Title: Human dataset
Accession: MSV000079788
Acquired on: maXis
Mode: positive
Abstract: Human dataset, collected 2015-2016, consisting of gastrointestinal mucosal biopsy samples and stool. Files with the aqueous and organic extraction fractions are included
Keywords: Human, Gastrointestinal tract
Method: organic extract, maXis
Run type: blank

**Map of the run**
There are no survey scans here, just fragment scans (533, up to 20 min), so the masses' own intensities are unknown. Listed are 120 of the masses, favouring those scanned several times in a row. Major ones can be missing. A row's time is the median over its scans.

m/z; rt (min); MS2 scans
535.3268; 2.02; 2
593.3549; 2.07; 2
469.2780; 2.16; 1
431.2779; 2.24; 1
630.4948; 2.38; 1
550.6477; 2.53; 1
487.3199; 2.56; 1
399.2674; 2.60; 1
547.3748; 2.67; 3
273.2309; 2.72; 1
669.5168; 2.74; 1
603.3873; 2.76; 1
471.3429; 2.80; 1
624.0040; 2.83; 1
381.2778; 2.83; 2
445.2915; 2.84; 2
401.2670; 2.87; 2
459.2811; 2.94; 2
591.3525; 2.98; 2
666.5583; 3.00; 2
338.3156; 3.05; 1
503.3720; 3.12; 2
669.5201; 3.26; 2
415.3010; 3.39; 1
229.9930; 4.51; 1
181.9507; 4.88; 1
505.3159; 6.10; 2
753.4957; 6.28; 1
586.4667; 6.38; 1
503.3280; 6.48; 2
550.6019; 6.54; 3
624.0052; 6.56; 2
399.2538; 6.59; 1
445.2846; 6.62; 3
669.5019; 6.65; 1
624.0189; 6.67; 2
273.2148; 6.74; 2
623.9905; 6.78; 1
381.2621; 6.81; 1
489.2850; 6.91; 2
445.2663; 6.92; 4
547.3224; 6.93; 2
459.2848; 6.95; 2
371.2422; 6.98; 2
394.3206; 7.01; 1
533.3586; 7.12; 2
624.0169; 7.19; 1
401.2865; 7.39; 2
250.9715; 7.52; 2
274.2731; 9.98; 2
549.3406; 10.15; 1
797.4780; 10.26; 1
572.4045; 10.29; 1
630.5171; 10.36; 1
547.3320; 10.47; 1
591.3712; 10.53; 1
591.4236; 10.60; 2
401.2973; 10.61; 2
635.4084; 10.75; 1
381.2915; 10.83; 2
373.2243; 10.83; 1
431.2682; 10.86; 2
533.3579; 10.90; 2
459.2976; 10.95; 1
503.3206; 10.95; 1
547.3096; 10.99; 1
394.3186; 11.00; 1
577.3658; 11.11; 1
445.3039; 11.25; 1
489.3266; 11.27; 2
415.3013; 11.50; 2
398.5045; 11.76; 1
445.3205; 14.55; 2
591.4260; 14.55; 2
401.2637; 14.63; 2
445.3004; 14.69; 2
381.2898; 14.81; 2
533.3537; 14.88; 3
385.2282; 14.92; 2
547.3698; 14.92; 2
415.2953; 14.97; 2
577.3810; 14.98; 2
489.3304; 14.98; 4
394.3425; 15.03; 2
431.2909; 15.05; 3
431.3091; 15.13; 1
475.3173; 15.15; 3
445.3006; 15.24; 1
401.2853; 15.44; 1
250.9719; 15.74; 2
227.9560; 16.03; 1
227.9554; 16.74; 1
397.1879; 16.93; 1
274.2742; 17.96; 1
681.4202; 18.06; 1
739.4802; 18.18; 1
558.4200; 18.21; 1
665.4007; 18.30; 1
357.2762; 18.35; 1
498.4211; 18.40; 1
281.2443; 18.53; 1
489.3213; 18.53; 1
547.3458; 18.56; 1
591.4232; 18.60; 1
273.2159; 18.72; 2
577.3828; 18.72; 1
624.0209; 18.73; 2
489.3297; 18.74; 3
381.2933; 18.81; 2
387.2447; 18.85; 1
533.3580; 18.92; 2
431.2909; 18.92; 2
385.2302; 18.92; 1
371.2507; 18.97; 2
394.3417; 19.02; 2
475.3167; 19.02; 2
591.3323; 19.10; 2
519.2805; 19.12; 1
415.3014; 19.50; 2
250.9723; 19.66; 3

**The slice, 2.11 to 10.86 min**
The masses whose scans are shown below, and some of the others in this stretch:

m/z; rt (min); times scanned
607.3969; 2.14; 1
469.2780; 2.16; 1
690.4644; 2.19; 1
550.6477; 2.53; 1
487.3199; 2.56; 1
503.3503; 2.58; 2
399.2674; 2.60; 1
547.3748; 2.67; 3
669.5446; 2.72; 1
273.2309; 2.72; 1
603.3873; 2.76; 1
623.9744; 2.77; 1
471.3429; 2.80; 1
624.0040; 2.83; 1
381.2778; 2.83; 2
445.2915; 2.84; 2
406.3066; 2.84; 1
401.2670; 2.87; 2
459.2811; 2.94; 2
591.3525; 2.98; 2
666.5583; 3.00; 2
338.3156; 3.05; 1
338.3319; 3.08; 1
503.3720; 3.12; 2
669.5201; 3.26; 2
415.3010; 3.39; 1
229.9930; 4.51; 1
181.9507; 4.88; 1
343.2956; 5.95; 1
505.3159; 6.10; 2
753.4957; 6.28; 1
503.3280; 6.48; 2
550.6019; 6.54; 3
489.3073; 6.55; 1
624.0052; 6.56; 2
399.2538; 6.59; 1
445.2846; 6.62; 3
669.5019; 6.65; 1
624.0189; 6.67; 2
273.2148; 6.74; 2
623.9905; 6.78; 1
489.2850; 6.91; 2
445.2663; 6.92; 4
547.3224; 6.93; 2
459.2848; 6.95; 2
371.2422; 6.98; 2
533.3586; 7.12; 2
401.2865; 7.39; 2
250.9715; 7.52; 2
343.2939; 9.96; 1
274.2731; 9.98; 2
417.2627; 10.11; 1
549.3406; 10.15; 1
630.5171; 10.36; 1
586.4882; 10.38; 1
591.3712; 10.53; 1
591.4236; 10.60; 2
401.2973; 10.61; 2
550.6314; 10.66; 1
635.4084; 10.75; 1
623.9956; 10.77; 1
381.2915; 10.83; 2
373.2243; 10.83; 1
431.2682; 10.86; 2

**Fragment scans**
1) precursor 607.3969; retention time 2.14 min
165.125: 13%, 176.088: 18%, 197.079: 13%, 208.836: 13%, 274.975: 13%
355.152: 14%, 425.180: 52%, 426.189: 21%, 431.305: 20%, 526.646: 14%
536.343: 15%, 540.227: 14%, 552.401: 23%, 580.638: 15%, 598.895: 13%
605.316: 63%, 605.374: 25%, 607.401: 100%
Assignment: Unassigned.

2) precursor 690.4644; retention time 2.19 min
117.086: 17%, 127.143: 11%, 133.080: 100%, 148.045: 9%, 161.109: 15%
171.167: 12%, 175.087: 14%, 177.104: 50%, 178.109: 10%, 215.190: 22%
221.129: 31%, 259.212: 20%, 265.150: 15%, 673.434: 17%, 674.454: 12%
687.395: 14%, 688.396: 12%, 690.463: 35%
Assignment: Precursor loses NH3 to 673.434.

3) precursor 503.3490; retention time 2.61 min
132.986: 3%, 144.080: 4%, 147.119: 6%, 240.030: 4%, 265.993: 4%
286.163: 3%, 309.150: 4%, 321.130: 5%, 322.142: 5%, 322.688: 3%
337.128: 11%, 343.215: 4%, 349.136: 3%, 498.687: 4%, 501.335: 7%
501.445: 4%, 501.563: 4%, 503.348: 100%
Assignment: Low-mass fragments fit 144.080 C10H10N+.

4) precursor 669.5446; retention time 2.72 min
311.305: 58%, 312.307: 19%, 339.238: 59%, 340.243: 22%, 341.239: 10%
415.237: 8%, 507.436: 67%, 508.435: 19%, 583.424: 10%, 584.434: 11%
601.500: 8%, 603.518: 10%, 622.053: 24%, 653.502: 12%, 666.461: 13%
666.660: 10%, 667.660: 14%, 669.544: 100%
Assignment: Candidate ion formulas, none certain: C38H73N2O7+ 0.21.

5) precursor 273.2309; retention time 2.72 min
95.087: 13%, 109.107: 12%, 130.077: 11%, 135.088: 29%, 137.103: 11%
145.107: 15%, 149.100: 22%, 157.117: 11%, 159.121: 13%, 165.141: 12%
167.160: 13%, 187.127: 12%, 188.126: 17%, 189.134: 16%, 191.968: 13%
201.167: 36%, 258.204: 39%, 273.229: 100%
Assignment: No annotation.

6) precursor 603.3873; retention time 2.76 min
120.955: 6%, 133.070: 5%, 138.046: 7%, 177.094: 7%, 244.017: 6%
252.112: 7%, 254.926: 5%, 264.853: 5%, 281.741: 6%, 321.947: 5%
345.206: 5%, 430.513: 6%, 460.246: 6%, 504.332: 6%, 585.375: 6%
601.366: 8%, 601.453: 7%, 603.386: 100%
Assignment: Best ion formula, uncertain: C35H55O8+.

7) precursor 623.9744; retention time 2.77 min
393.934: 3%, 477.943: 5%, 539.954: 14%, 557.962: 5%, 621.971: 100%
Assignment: Reads as inorganic or metal-containing ion. Confidence 0.80.

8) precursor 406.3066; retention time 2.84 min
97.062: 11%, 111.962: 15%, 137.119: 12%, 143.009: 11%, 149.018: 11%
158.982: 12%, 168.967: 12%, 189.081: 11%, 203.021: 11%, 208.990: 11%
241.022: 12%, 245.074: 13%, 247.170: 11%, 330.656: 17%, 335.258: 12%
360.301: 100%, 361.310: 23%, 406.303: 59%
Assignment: Precursor loses CH2O2 to 360.301. Candidate ion formulas, none certain: C21H45NO4P+ 0.27.

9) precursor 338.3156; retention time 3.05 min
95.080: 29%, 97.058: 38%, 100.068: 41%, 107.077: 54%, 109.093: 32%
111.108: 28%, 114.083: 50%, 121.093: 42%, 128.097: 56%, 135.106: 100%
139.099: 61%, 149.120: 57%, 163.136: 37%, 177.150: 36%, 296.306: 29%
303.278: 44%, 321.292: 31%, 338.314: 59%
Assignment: Precursor loses H2O + NH3 to 303.278, C2H2O to 296.306.

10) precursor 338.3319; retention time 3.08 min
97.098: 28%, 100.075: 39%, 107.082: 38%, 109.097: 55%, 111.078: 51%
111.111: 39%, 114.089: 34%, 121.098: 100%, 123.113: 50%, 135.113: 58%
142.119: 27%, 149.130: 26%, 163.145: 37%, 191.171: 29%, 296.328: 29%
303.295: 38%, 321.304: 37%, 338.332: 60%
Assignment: Precursor loses NH3 to 321.304, H2O + NH3 to 303.295.

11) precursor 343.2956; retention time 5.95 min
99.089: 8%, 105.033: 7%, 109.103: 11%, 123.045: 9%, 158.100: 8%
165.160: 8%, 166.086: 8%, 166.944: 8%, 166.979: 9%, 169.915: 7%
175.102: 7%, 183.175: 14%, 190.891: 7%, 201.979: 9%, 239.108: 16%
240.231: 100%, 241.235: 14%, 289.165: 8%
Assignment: Best ion formula, uncertain: C19H39N2O3+. Confidence 0.90. Class: Carboxylic acids and derivatives.
Peaks:
  240.231: C15H30NO+
  183.175: C12H23O+
  166.086: C9H12NO2+
  105.033: C7H5O+

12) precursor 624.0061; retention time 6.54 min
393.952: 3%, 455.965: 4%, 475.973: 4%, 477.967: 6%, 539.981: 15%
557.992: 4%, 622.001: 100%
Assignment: Reads as inorganic or metal-containing ion. Confidence 0.80.

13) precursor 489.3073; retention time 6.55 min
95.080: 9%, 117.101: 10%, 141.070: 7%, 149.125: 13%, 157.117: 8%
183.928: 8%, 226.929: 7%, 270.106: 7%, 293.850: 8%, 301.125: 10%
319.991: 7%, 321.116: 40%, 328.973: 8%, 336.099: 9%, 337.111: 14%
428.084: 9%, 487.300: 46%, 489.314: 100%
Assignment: Low-mass fragments fit 141.070 C11H9+, 117.101 C5H13N2O+.

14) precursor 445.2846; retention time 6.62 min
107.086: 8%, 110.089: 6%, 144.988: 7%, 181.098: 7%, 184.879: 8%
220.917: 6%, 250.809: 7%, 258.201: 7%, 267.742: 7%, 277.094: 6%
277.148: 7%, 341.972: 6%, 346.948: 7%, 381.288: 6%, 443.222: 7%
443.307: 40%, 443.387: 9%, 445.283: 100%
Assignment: Low-mass fragments fit 107.086 C8H11+.

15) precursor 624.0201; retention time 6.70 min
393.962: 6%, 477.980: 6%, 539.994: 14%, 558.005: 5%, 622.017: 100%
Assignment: Reads as inorganic or metal-containing ion. Confidence 0.80.

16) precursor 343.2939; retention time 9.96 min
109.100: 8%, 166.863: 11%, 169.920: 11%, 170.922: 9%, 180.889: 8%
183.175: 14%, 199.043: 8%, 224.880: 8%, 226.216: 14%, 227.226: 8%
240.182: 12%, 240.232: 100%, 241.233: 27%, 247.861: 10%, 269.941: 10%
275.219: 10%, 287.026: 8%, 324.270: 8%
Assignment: Best ion formula, uncertain: C19H39N2O3+. Confidence 0.86.
Peaks:
  240.232: C15H30NO+
  226.216: C14H28NO+
  183.175: C12H23O+
  109.100: C8H13+

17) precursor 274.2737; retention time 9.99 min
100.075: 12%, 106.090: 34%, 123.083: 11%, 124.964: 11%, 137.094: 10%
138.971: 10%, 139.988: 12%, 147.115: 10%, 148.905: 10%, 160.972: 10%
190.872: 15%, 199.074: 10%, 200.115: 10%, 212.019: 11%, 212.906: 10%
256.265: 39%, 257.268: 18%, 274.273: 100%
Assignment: Best ion formula, uncertain: C16H36NO2+.

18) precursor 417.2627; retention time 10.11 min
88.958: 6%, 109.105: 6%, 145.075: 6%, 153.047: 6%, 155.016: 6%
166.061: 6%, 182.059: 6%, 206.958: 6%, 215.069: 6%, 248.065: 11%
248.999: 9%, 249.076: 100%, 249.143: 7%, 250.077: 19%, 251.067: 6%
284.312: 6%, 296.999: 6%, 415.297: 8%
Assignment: Best ion formula, uncertain: C25H37O5+. Confidence 0.87.
Peaks:
  249.076: C13H13O5+
  215.069: C13H11O3+

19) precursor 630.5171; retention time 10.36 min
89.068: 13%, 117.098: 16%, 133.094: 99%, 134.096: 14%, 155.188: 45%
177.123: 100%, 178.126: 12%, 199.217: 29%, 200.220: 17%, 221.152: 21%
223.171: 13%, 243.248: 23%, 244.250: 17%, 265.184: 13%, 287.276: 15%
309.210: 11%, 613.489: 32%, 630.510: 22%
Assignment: Precursor loses NH3 to 613.489.

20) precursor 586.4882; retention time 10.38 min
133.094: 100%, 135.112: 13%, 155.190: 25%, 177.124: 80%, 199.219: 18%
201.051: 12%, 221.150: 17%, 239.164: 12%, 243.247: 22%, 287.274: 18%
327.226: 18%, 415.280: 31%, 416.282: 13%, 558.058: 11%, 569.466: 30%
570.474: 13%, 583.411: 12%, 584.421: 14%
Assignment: No annotation.

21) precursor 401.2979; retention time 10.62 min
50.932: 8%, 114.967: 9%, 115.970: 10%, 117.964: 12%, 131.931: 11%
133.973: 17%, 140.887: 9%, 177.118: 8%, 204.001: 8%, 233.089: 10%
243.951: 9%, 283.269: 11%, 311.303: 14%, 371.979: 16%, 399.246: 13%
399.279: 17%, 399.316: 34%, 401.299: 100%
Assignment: No confident match or formula.

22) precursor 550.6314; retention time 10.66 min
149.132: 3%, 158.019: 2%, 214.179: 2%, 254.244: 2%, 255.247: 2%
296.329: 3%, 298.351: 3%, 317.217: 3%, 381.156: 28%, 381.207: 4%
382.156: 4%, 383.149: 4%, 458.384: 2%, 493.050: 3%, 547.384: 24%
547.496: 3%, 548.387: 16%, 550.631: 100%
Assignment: Best ion formula, uncertain: C38H80N+. This scan alone may not settle the call.

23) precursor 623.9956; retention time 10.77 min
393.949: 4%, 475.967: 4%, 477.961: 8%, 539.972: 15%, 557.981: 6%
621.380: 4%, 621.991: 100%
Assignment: Reads as inorganic or metal-containing ion. Confidence 0.80.

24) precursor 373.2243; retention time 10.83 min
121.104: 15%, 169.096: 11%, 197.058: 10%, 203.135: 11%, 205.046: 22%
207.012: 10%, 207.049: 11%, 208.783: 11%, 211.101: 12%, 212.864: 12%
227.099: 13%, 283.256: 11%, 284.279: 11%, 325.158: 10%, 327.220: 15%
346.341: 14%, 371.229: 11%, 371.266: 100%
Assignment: Precursor loses CH2O2 to 327.220.

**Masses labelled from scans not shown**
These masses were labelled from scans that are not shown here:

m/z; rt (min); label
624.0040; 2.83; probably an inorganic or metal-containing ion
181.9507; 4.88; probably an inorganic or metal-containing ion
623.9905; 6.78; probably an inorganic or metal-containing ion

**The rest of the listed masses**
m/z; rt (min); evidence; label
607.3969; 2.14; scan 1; unassigned
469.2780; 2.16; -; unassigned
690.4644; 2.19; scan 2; unassigned
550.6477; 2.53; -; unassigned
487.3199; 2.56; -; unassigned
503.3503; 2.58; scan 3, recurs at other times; unassigned (perhaps background, or a peak's tail)
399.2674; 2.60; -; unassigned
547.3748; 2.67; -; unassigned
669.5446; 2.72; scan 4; unassigned
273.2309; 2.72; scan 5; unassigned
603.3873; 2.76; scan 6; tentatively C35H55O8+
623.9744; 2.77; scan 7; probably an inorganic or metal-containing ion
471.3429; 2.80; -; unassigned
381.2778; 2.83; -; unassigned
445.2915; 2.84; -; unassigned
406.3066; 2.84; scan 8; unassigned
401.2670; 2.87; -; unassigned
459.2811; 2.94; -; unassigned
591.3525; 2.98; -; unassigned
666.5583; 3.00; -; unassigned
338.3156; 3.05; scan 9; unassigned
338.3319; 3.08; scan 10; unassigned
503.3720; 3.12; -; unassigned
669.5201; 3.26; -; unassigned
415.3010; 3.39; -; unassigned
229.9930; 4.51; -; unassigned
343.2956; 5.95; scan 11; tentatively C19H39N2O3+
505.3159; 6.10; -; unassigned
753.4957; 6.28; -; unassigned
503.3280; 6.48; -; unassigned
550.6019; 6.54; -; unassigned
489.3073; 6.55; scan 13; unassigned
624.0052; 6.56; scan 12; probably an inorganic or metal-containing ion
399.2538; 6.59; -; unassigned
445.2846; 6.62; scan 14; unassigned
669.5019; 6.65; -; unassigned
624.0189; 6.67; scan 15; probably an inorganic or metal-containing ion
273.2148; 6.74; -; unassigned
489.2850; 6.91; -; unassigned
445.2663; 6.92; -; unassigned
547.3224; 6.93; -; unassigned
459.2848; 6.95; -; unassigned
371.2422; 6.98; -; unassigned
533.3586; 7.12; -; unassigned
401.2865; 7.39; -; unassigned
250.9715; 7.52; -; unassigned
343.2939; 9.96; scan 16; tentatively C19H39N2O3+
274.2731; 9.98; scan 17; tentatively C16H36NO2+
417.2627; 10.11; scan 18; tentatively C25H37O5+
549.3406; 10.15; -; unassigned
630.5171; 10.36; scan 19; unassigned
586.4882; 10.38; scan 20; unassigned
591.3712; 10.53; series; likely an ethoxylated polymer, in a series with steps of C2H4O
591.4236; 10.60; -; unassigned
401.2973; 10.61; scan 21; unassigned
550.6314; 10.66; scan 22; tentatively C38H80N+
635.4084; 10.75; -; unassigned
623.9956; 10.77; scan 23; probably an inorganic or metal-containing ion
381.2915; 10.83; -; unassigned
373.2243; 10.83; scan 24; unassigned
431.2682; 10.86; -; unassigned